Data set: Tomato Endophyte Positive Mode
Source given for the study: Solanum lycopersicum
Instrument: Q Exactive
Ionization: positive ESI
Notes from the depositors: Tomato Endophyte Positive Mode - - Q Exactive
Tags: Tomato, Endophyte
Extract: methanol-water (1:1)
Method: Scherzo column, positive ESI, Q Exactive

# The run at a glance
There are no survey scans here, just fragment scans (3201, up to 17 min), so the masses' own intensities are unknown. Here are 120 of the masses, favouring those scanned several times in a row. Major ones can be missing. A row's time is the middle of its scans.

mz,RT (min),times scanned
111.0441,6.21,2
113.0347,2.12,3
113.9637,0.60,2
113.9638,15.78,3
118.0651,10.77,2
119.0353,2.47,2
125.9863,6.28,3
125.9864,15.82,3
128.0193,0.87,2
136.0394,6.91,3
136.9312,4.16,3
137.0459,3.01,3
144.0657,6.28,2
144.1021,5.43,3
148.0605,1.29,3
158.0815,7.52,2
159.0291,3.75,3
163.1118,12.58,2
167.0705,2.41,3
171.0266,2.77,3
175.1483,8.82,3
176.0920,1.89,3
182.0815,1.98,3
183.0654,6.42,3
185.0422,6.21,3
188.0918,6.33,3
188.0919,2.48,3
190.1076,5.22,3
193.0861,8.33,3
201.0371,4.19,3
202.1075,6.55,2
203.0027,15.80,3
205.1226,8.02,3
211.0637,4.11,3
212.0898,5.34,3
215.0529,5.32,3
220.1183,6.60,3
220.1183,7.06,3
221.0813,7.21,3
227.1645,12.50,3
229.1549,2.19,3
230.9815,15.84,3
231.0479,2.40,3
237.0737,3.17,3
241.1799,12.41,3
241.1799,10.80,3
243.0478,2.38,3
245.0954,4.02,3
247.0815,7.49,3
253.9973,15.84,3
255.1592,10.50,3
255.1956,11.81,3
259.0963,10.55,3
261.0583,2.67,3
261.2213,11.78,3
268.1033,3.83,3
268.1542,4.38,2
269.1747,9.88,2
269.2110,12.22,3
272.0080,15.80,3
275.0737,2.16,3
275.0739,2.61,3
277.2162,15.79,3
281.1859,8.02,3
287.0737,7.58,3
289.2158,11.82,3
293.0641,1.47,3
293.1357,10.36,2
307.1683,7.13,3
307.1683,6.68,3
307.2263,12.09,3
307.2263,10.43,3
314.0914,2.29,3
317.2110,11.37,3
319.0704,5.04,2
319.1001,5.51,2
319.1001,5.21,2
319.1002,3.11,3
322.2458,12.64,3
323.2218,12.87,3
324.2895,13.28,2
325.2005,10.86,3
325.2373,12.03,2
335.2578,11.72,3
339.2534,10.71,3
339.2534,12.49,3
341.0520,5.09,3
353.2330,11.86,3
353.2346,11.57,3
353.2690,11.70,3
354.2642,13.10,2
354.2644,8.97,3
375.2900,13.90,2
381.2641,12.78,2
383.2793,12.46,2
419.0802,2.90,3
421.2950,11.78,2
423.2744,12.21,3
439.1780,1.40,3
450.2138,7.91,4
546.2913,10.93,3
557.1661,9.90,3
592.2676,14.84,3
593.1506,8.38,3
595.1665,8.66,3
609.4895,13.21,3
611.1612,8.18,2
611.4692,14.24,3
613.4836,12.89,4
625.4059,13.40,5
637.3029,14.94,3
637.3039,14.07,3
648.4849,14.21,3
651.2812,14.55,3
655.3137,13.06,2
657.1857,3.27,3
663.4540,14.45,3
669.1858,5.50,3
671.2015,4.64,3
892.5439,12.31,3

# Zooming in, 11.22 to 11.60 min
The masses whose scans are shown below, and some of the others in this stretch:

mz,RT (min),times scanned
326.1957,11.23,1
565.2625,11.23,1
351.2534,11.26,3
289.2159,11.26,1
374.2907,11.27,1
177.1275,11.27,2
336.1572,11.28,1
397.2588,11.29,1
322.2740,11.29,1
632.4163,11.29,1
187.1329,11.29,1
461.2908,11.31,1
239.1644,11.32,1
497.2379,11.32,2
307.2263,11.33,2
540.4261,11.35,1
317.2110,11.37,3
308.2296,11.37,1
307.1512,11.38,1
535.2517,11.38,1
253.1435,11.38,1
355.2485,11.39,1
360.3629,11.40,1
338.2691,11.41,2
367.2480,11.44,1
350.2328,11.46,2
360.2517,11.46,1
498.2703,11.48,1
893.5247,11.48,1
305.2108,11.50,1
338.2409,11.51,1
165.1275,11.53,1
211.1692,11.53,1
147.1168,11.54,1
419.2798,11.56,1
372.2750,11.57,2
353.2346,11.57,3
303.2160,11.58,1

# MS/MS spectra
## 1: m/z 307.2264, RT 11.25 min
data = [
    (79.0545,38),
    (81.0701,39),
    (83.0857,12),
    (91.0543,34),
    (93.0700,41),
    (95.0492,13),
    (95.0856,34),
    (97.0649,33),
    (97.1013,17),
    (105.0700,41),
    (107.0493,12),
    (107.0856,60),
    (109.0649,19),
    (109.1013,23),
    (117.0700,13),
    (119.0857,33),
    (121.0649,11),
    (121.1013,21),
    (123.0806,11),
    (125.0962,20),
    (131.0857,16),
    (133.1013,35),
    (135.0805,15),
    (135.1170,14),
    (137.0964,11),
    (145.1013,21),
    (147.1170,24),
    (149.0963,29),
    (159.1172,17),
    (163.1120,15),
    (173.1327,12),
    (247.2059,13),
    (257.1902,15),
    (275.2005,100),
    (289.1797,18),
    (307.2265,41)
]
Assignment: Composition C19H31O3+; not identified further. (p = 1.00).
Assigned peaks: 79.0545 C6H7+; 81.0701 C6H9+; 83.0857 C6H11+; 91.0543 C7H7+; 93.0700 C7H9+; 95.0492 C6H7O+; 95.0856 C7H11+; 97.0649 C6H9O+; 97.1013 C7H13+; 105.0700 C8H9+; 107.0493 C7H7O+; 107.0856 C8H11+; 109.0649 C7H9O+; 109.1013 C8H13+; 117.0700 C9H9+; 119.0857 C9H11+; 121.0649 C8H9O+; 123.0806 C8H11O+; 125.0962 C8H13O+; 131.0857 C10H11+; 133.1013 C10H13+; 135.0805 C9H11O+; 135.1170 C10H15+; 137.0964 C9H13O+; 145.1013 C11H13+; 147.1170 C11H15+; 149.0963 C10H13O+; 159.1172 C12H15+; 163.1120 C11H15O+; 173.1327 C13H17+; 247.2059 C17H27O+ (C2H4O2 lost); 257.1902 C18H25O+; 275.2005 C18H27O2+ (CH4O lost); 307.2265 C19H31O3+ precursor
Possible structures for C19H30O3 [M+H]+ (probability): CCC=CCC1C(=O)C=CC1CCCCCCCC(=O)OC (10%); none of these (90%)

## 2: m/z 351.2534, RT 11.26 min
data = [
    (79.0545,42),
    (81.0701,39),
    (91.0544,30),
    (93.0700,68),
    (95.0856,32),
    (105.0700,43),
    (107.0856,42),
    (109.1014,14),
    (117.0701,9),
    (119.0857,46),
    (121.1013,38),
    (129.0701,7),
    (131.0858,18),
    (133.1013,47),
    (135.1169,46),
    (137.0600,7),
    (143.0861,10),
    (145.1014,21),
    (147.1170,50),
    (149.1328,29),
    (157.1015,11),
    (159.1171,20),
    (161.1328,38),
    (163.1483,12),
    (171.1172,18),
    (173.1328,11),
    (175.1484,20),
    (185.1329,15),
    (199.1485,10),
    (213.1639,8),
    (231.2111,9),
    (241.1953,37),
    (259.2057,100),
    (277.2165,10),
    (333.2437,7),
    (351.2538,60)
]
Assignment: Ion C21H35O4+, likely [M+H]+ of C21H34O4; structure open. (p = 0.93).
Assigned peaks: 79.0545 C6H7+; 81.0701 C6H9+; 91.0544 C7H7+; 93.0700 C7H9+; 95.0856 C7H11+; 105.0700 C8H9+; 107.0856 C8H11+; 109.1014 C8H13+; 117.0701 C9H9+; 119.0857 C9H11+; 129.0701 C10H9+; 131.0858 C10H11+; 133.1013 C10H13+; 135.1169 C10H15+; 137.0600 C8H9O2+; 143.0861 C11H11+; 145.1014 C11H13+; 147.1170 C11H15+; 149.1328 C11H17+; 157.1015 C12H13+; 159.1171 C12H15+; 161.1328 C12H17+; 163.1483 C12H19+; 171.1172 C13H15+; 173.1328 C13H17+; 175.1484 C13H19+; 185.1329 C14H17+; 231.2111 C17H27+; 241.1953 C18H25+; 259.2057 C18H27O+ (C3H8O3 lost); 277.2165 C18H29O2+ (C3H6O2 lost); 333.2437 C21H33O3+ (H2O lost); 351.2538 C21H35O4+ precursor

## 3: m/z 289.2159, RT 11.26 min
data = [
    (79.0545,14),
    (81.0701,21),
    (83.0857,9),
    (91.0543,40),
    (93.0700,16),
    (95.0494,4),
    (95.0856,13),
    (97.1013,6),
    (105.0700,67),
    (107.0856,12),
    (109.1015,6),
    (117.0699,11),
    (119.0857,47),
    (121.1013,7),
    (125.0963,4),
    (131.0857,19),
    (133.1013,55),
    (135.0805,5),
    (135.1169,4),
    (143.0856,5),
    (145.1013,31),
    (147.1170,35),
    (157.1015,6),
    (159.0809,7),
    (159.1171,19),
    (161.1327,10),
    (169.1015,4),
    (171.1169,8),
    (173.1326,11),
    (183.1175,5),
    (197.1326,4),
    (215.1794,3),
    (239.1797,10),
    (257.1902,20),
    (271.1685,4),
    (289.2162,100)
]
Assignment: Composition C19H29O2+; not identified further. (p = 1.00).
Assigned peaks: 79.0545 C6H7+; 81.0701 C6H9+; 83.0857 C6H11+; 91.0543 C7H7+; 93.0700 C7H9+; 95.0494 C6H7O+; 95.0856 C7H11+; 97.1013 C7H13+; 105.0700 C8H9+; 107.0856 C8H11+; 109.1015 C8H13+; 117.0699 C9H9+; 119.0857 C9H11+; 125.0963 C8H13O+; 131.0857 C10H11+; 133.1013 C10H13+; 135.0805 C9H11O+; 135.1169 C10H15+; 143.0856 C11H11+; 145.1013 C11H13+; 147.1170 C11H15+; 157.1015 C12H13+; 159.0809 C11H11O+; 159.1171 C12H15+; 161.1327 C12H17+; 171.1169 C13H15+; 173.1326 C13H17+; 215.1794 C16H23+ (C3H6O2 lost); 239.1797 C18H23+; 257.1902 C18H25O+ (CH4O lost); 289.2162 C19H29O2+ precursor

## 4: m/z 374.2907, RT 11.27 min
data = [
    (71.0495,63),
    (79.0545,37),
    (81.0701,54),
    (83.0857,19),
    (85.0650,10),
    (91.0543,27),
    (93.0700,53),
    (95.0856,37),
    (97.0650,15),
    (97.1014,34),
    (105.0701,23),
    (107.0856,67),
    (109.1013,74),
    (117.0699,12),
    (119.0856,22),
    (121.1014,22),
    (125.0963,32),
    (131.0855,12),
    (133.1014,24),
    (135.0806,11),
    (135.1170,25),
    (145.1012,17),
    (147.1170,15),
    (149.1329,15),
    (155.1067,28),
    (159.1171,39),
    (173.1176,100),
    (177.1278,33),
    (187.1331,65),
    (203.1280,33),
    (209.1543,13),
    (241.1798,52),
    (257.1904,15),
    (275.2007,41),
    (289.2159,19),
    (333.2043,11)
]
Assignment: Ion C20H40NO5+, likely [M+NH4]+ of C20H36O5; structure open. (p = 0.95).
Assigned peaks: 71.0495 C4H7O+; 79.0545 C6H7+; 81.0701 C6H9+; 83.0857 C6H11+; 85.0650 C5H9O+; 91.0543 C7H7+; 93.0700 C7H9+; 95.0856 C7H11+; 97.0650 C6H9O+; 97.1014 C7H13+; 105.0701 C8H9+; 107.0856 C8H11+; 109.1013 C8H13+; 117.0699 C9H9+; 119.0856 C9H11+; 125.0963 C8H13O+; 131.0855 C10H11+; 133.1014 C10H13+; 135.0806 C9H11O+; 135.1170 C10H15+; 145.1012 C11H13+; 147.1170 C11H15+; 149.1329 C11H17+; 155.1067 C9H15O2+; 159.1171 C12H15+; 173.1176 C9H17O3+; 177.1278 C12H17O+; 187.1331 C10H19O3+; 203.1280 C10H19O4+; 241.1798 C14H25O3+; 257.1904 C18H25O+; 275.2007 C18H27O2+; 289.2159 C19H29O2+

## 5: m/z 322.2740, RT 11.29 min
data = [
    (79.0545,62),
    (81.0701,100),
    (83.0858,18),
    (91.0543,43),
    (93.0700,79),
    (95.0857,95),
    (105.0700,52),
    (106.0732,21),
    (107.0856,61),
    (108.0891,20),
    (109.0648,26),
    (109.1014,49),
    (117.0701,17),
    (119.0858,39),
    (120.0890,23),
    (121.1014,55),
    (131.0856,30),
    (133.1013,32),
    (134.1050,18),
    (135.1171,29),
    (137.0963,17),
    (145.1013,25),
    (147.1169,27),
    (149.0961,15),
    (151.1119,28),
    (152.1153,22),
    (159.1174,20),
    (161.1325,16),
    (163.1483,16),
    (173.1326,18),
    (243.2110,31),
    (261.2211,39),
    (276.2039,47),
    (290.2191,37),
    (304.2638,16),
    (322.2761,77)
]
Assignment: Composition C20H36NO2+; not identified further. (p = 1.00).
Assigned peaks: 79.0545 C6H7+; 81.0701 C6H9+; 83.0858 C6H11+; 91.0543 C7H7+; 93.0700 C7H9+; 95.0857 C7H11+; 105.0700 C8H9+; 107.0856 C8H11+; 109.0648 C7H9O+; 109.1014 C8H13+; 117.0701 C9H9+; 119.0858 C9H11+; 131.0856 C10H11+; 133.1013 C10H13+; 135.1171 C10H15+; 137.0963 C9H13O+; 145.1013 C11H13+; 147.1169 C11H15+; 149.0961 C10H13O+; 151.1119 C10H15O+; 159.1174 C12H15+; 161.1325 C12H17+; 163.1483 C12H19+; 173.1326 C13H17+; 243.2110 C18H27+; 261.2211 C18H29O+ (C2H7NO lost); 304.2638 C20H34NO+ (H2O lost); 322.2761 C20H36NO2+ precursor

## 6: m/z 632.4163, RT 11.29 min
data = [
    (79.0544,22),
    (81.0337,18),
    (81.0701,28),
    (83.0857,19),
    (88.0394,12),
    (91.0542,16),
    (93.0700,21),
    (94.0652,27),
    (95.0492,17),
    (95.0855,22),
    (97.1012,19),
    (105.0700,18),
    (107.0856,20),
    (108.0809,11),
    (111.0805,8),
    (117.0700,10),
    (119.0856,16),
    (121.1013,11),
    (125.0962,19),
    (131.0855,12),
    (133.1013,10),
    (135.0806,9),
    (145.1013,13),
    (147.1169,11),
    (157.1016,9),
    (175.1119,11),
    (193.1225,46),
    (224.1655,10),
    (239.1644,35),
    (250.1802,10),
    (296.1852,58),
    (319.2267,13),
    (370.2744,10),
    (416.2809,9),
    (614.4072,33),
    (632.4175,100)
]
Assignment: The ion is best explained as C36H58NO8+.
Assigned peaks: 79.0544 C6H7+; 81.0337 C5H5O+; 81.0701 C6H9+; 83.0857 C6H11+; 88.0394 C3H6NO2+; 91.0542 C7H7+; 93.0700 C7H9+; 94.0652 C6H8N+; 95.0492 C6H7O+; 95.0855 C7H11+; 97.1012 C7H13+; 105.0700 C8H9+; 107.0856 C8H11+; 108.0809 C7H10N+; 111.0805 C7H11O+; 117.0700 C9H9+; 119.0856 C9H11+; 125.0962 C8H13O+; 131.0855 C10H11+; 133.1013 C10H13+; 135.0806 C9H11O+; 145.1013 C11H13+; 147.1169 C11H15+; 157.1016 C12H13+; 175.1119 C12H15O+; 193.1225 C12H17O2+; 224.1655 C13H22NO2+; 239.1644 C14H23O3+; 250.1802 C15H24NO2+; 296.1852 C16H26NO4+; 319.2267 C20H31O3+; 370.2744 C24H36NO2+; 416.2809 C25H38NO4+; 614.4072 C36H56NO7+ (H2O lost); 632.4175 C36H58NO8+ precursor

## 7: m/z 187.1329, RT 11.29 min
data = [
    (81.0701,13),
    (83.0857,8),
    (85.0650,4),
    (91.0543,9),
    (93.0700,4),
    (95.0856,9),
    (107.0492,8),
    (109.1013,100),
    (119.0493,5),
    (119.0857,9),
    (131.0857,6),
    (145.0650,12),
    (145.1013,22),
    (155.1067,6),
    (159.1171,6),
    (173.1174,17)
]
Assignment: Ion C10H19O3+, likely [M+H]+ of C10H18O3; structure open. (p = 0.95).
Assigned peaks: 81.0701 C6H9+; 83.0857 C6H11+; 85.0650 C5H9O+; 91.0543 C7H7+; 93.0700 C7H9+; 95.0856 C7H11+ (C3H8O3 lost); 107.0492 C7H7O+; 109.1013 C8H13+ (C2H6O3 lost); 119.0857 C9H11+; 155.1067 C9H15O2+ (CH4O lost); 173.1174 C9H17O3+ (CH2 lost)
Possible structures for C10H18O3 [M+H]+ (probability): Methyl 9-oxononanoate, COC(=O)CCCCCCCC=O (29%); none of these (71%)

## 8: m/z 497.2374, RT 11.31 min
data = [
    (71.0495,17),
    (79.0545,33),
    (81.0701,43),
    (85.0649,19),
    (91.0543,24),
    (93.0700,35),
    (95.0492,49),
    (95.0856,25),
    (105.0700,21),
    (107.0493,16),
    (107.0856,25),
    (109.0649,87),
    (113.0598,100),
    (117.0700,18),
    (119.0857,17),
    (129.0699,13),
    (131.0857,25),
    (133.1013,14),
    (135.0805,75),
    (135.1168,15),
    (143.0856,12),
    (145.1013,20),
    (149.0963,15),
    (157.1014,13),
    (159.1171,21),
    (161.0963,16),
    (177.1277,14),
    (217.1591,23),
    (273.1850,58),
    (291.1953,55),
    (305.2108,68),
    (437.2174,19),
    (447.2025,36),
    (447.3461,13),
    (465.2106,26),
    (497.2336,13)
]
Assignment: Composition C25H37O10+; not identified further. (p = 0.99).
Assigned peaks: 71.0495 C4H7O+; 79.0545 C6H7+; 81.0701 C6H9+; 85.0649 C5H9O+; 91.0543 C7H7+; 93.0700 C7H9+; 95.0492 C6H7O+; 95.0856 C7H11+; 105.0700 C8H9+; 107.0493 C7H7O+; 107.0856 C8H11+; 109.0649 C7H9O+; 113.0598 C6H9O2+; 117.0700 C9H9+; 119.0857 C9H11+; 129.0699 C10H9+; 131.0857 C10H11+; 133.1013 C10H13+; 135.0805 C9H11O+; 135.1168 C10H15+; 143.0856 C11H11+; 145.1013 C11H13+; 149.0963 C10H13O+; 157.1014 C12H13+; 159.1171 C12H15+; 161.0963 C11H13O+; 177.1277 C12H17O+; 217.1591 C15H21O+; 273.1850 C18H25O2+; 291.1953 C18H27O3+; 305.2108 C19H29O3+; 437.2174 C23H33O8+ (C2H4O2 lost); 447.2025 C24H31O8+; 465.2106 C24H33O9+ (CH4O lost); 497.2336 C25H37O10+ precursor

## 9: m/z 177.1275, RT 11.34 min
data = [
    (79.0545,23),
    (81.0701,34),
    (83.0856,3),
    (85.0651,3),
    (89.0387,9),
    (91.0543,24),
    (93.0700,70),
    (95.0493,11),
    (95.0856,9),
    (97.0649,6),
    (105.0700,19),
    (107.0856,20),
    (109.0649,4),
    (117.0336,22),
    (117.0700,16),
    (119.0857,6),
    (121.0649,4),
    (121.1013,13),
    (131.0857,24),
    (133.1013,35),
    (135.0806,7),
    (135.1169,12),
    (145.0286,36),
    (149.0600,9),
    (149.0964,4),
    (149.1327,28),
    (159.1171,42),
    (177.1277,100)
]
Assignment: Composition C12H17O+; not identified further. (p = 1.00).
Assigned peaks: 79.0545 C6H7+ (C6H10O lost); 81.0701 C6H9+ (C6H8O lost); 83.0856 C6H11+ (C6H6O lost); 85.0651 C5H9O+ (C7H8 lost); 89.0387 C7H5+ (C5H12O lost); 91.0543 C7H7+ (C5H10O lost); 93.0700 C7H9+ (C5H8O lost); 95.0493 C6H7O+ (C6H10 lost); 95.0856 C7H11+ (C5H6O lost); 97.0649 C6H9O+ (C6H8 lost); 105.0700 C8H9+ (C4H8O lost); 107.0856 C8H11+ (C4H6O lost); 109.0649 C7H9O+ (C5H8 lost); 117.0700 C9H9+ (C3H8O lost); 119.0857 C9H11+ (C3H6O lost); 121.0649 C8H9O+ (C4H8 lost); 131.0857 C10H11+ (C2H6O lost); 133.1013 C10H13+ (C2H4O lost); 135.0806 C9H11O+ (C3H6 lost); 135.1169 C10H15+ (C2H2O lost); 149.0964 C10H13O+ (C2H4 lost); 149.1327 C11H17+ (CO lost); 159.1171 C12H15+ (H2O lost); 177.1277 C12H17O+ precursor

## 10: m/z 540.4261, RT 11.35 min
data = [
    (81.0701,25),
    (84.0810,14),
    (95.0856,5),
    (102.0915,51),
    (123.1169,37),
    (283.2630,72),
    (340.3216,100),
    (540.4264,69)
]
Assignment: Composition C31H58NO6+; not identified further. (p = 0.99).
Assigned peaks: 81.0701 C6H9+; 84.0810 C5H10N+; 95.0856 C7H11+; 102.0915 C5H12NO+; 123.1169 C9H15+; 283.2630 C18H35O2+; 340.3216 C21H42NO2+; 540.4264 C31H58NO6+ precursor

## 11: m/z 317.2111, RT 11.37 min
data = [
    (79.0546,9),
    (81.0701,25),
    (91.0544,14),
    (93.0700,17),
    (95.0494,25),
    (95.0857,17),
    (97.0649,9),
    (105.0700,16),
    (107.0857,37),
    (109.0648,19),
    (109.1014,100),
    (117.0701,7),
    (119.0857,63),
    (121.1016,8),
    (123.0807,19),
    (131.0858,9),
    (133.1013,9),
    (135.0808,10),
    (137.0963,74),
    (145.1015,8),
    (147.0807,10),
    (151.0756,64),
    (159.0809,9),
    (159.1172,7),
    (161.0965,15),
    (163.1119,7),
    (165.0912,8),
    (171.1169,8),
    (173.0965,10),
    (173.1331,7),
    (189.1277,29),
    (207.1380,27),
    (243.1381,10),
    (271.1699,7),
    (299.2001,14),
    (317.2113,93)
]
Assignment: Ion C20H29O3+, likely [M+H]+ of C20H28O3; structure open. (p = 0.80).
Assigned peaks: 79.0546 C6H7+; 81.0701 C6H9+; 91.0544 C7H7+; 93.0700 C7H9+; 95.0494 C6H7O+; 95.0857 C7H11+; 97.0649 C6H9O+; 105.0700 C8H9+; 107.0857 C8H11+; 109.0648 C7H9O+; 109.1014 C8H13+; 117.0701 C9H9+; 119.0857 C9H11+; 123.0807 C8H11O+; 131.0858 C10H11+; 133.1013 C10H13+; 135.0808 C9H11O+; 137.0963 C9H13O+; 145.1015 C11H13+; 147.0807 C10H11O+; 151.0756 C9H11O2+; 159.0809 C11H11O+; 159.1172 C12H15+; 161.0965 C11H13O+; 163.1119 C11H15O+; 165.0912 C10H13O2+; 171.1169 C13H15+; 173.0965 C12H13O+; 173.1331 C13H17+; 189.1277 C13H17O+; 207.1380 C13H19O2+; 243.1381 C16H19O2+ (C4H10O lost); 271.1699 C18H23O2+ (C2H6O lost); 299.2001 C20H27O2+ (H2O lost); 317.2113 C20H29O3+ precursor
Possible structures for C20H28O3 [M+H]+ (probability): hydroxyretinoate, CC(C=CC1=C(C)C(O)CCC1(C)C)=CC=CC(C)=CC(=O)O (9%); CC(C=CC1=C(C)C(=O)C(O)CC1(C)C)=CC=CC(C)=CCO (7%); CC(C=CC=C(C)C=CC(=O)C1(C)CC(O)CC1(C)C)=CC=O (5%); CC(C=CC=C(C)C=CC12OC1(C)CC(O)CC2(C)C)=CC=O (in silico) (3%); none of these (76%)

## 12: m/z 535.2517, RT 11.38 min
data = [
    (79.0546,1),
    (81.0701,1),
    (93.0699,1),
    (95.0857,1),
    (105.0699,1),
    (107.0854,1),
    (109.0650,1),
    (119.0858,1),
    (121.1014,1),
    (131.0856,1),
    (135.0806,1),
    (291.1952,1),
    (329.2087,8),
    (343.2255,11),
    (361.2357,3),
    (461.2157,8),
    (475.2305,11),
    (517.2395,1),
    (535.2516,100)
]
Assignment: Ion C26H40NaO10+, likely [M+Na]+ of C26H40O10; structure open. (p = 0.97).
Assigned peaks: 79.0546 C6H7+; 81.0701 C6H9+; 93.0699 C7H9+; 95.0857 C7H11+; 105.0699 C8H9+; 107.0854 C8H11+; 109.0650 C7H9O+; 119.0858 C9H11+; 131.0856 C10H11+; 135.0806 C9H11O+; 291.1952 C18H27O3+; 329.2087 C19H30NaO3+; 343.2255 C20H32NaO3+; 361.2357 C20H34NaO4+; 475.2305 C24H36NaO8+ (C2H4O2 lost); 517.2395 C26H38NaO9+ (H2O lost); 535.2516 C26H40NaO10+ precursor

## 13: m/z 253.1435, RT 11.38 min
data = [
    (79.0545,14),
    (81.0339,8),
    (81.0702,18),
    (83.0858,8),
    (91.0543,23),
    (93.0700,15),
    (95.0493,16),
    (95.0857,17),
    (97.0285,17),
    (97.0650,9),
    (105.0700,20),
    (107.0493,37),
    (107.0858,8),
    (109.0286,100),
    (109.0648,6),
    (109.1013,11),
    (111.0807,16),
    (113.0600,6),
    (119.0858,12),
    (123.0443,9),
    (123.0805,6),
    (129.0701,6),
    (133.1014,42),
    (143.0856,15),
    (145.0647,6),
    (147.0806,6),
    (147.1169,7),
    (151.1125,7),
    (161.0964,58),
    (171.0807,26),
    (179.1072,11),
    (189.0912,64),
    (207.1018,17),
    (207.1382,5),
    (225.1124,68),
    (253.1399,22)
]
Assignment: Ion C14H21O4+, likely [M+H]+ of C14H20O4; structure open. (p = 0.79).
Assigned peaks: 79.0545 C6H7+; 81.0339 C5H5O+; 81.0702 C6H9+; 83.0858 C6H11+; 91.0543 C7H7+; 93.0700 C7H9+; 95.0493 C6H7O+; 95.0857 C7H11+; 97.0285 C5H5O2+; 97.0650 C6H9O+; 105.0700 C8H9+; 107.0493 C7H7O+; 107.0858 C8H11+; 109.0286 C6H5O2+; 109.0648 C7H9O+; 109.1013 C8H13+; 111.0807 C7H11O+; 113.0600 C6H9O2+; 119.0858 C9H11+; 123.0443 C7H7O2+; 123.0805 C8H11O+; 129.0701 C10H9+; 133.1014 C10H13+; 143.0856 C11H11+; 147.0806 C10H11O+; 147.1169 C11H15+; 151.1125 C10H15O+; 161.0964 C11H13O+ (C3H8O3 lost); 171.0807 C12H11O+; 179.1072 C11H15O2+ (C3H6O2 lost); 189.0912 C12H13O2+; 207.1018 C12H15O3+ (C2H6O lost); 207.1382 C13H19O2+ (CH2O2 lost); 225.1124 C12H17O4+ (C2H4 lost)
Possible structures for C14H20O4 [M+H]+ (probability): ethyl 7-(3,5-dioxocyclopenten-1-yl)heptanoate, CCOC(=O)CCCCCCC1=CC(=O)CC1=O (8%); CCOC(=O)CCCCCCC1C(=O)C=CC1=O (in silico) (8%); none of these (84%)

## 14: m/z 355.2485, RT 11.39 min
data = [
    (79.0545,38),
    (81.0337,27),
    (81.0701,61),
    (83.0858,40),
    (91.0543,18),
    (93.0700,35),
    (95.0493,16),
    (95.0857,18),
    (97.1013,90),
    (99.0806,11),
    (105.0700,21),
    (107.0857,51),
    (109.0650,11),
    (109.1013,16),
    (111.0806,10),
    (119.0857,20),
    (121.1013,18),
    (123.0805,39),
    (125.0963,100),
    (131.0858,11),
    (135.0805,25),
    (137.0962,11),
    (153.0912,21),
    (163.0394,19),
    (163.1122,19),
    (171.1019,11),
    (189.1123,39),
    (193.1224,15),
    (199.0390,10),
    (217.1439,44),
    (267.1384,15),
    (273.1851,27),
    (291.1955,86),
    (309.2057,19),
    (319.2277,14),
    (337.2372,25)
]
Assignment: Ion C20H35O5+, likely [M+H]+ of C20H34O5; structure open. (p = 0.97).
Assigned peaks: 79.0545 C6H7+; 81.0337 C5H5O+; 81.0701 C6H9+; 83.0858 C6H11+; 91.0543 C7H7+; 93.0700 C7H9+; 95.0493 C6H7O+; 95.0857 C7H11+; 97.1013 C7H13+; 99.0806 C6H11O+; 105.0700 C8H9+; 107.0857 C8H11+; 109.0650 C7H9O+; 109.1013 C8H13+; 111.0806 C7H11O+; 119.0857 C9H11+; 123.0805 C8H11O+; 125.0963 C8H13O+; 131.0858 C10H11+; 135.0805 C9H11O+; 137.0962 C9H13O+; 153.0912 C9H13O2+; 163.0394 C9H7O3+; 163.1122 C11H15O+; 171.1019 C9H15O3+; 189.1123 C9H17O4+; 193.1224 C12H17O2+; 217.1439 C11H21O4+; 273.1851 C18H25O2+; 291.1955 C18H27O3+; 309.2057 C18H29O4+ (C2H6O lost); 319.2277 C20H31O3+ (2 H2O lost); 337.2372 C20H33O4+ (H2O lost)

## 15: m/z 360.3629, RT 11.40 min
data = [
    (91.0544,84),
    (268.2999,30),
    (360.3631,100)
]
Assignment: [M]+ of C25H46N: Cetalkonium, CCCCCCCCCCCCCCCC[N+](C)(C)Cc1ccccc1, or an isomer much like it. (p = 0.97).
Assigned peaks: 91.0544 C7H7+; 268.2999 C18H38N+ (C7H8 lost); 360.3631 C25H46N+ precursor

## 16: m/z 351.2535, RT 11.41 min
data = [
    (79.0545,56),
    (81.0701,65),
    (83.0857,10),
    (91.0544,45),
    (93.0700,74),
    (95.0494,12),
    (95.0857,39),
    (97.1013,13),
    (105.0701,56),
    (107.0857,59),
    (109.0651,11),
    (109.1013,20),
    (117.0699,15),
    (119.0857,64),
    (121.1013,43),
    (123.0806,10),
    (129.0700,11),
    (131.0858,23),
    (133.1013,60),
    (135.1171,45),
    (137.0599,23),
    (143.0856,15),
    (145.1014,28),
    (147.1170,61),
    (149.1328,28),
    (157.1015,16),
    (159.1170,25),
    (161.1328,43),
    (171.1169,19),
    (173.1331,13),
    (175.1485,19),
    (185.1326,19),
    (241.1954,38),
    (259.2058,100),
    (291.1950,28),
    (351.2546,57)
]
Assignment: Ion C21H35O4+, likely [M+H]+ of C21H34O4; structure open. (p = 0.92).
Assigned peaks: 79.0545 C6H7+; 81.0701 C6H9+; 83.0857 C6H11+; 91.0544 C7H7+; 93.0700 C7H9+; 95.0494 C6H7O+; 95.0857 C7H11+; 97.1013 C7H13+; 105.0701 C8H9+; 107.0857 C8H11+; 109.0651 C7H9O+; 109.1013 C8H13+; 117.0699 C9H9+; 119.0857 C9H11+; 123.0806 C8H11O+; 129.0700 C10H9+; 131.0858 C10H11+; 133.1013 C10H13+; 135.1171 C10H15+; 137.0599 C8H9O2+; 143.0856 C11H11+; 145.1014 C11H13+; 147.1170 C11H15+; 149.1328 C11H17+; 157.1015 C12H13+; 159.1170 C12H15+; 161.1328 C12H17+; 171.1169 C13H15+; 173.1331 C13H17+; 175.1485 C13H19+; 185.1326 C14H17+; 241.1954 C18H25+; 259.2058 C18H27O+ (C3H8O3 lost); 291.1950 C18H27O3+ (C3H8O lost); 351.2546 C21H35O4+ precursor

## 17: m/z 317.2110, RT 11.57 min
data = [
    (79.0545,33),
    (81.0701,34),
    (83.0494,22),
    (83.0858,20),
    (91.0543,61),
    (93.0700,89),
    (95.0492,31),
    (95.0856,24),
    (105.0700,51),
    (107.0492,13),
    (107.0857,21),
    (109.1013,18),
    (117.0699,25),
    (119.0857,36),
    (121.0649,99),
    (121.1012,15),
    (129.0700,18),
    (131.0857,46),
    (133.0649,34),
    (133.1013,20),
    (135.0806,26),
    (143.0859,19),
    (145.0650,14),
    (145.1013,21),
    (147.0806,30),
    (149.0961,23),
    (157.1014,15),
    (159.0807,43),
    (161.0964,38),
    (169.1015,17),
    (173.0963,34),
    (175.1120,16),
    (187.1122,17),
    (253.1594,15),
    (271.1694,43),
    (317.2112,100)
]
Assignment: Composition C20H29O3+; not identified further. (p = 1.00).
Assigned peaks: 79.0545 C6H7+; 81.0701 C6H9+; 83.0494 C5H7O+; 83.0858 C6H11+; 91.0543 C7H7+; 93.0700 C7H9+; 95.0492 C6H7O+; 95.0856 C7H11+; 105.0700 C8H9+; 107.0492 C7H7O+; 107.0857 C8H11+; 109.1013 C8H13+; 117.0699 C9H9+; 119.0857 C9H11+; 121.0649 C8H9O+; 129.0700 C10H9+; 131.0857 C10H11+; 133.0649 C9H9O+; 133.1013 C10H13+; 135.0806 C9H11O+; 143.0859 C11H11+; 145.0650 C10H9O+; 145.1013 C11H13+; 147.0806 C10H11O+; 149.0961 C10H13O+; 157.1014 C12H13+; 159.0807 C11H11O+; 161.0964 C11H13O+; 169.1015 C13H13+; 173.0963 C12H13O+; 175.1120 C12H15O+; 187.1122 C13H15O+; 253.1594 C18H21O+; 271.1694 C18H23O2+ (C2H6O lost); 317.2112 C20H29O3+ precursor

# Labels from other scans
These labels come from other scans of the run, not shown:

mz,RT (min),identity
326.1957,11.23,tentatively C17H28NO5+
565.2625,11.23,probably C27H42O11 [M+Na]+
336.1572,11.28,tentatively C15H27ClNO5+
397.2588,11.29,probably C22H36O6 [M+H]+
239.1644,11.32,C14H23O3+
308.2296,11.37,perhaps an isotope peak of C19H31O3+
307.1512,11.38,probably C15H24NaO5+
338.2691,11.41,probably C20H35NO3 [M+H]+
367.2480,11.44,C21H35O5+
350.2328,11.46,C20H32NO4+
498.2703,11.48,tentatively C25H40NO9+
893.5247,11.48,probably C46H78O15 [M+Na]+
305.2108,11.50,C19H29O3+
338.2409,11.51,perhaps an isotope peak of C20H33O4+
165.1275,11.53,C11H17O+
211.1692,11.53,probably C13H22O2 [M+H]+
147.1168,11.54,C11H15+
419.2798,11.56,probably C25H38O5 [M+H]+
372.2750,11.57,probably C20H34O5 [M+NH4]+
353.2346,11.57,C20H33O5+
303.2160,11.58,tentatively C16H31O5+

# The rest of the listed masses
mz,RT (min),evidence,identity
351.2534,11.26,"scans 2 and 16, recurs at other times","probably C21H34O4 [M+H]+ (perhaps background, or a peak's tail)"
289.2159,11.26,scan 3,C19H29O2+
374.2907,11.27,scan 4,probably C20H36O5 [M+NH4]+
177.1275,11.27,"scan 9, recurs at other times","C12H17O+ (perhaps background, or a peak's tail)"
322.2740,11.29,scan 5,C20H36NO2+
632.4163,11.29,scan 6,C36H58NO8+
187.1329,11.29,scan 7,probably C10H18O3 [M+H]+
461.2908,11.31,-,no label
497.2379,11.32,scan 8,C25H37O10+
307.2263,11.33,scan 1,C19H31O3+
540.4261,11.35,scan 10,C31H58NO6+
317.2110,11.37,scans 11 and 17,probably C20H28O3 [M+H]+
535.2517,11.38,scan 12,probably C26H40O10 [M+Na]+
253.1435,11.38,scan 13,probably C14H20O4 [M+H]+
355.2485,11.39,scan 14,probably C20H34O5 [M+H]+
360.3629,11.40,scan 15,"Cetalkonium or an isomer, C25H46N [M]+, usually a lab contaminant"
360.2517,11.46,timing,probably [M+Na]+ of the molecule that gives 338.2691 (C20H35NO3)

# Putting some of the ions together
- At 11.41 min, 2 masses probably come from one molecule, C20H35NO3: 338.2691 [M+H]+ and 360.2517 [M+Na]+.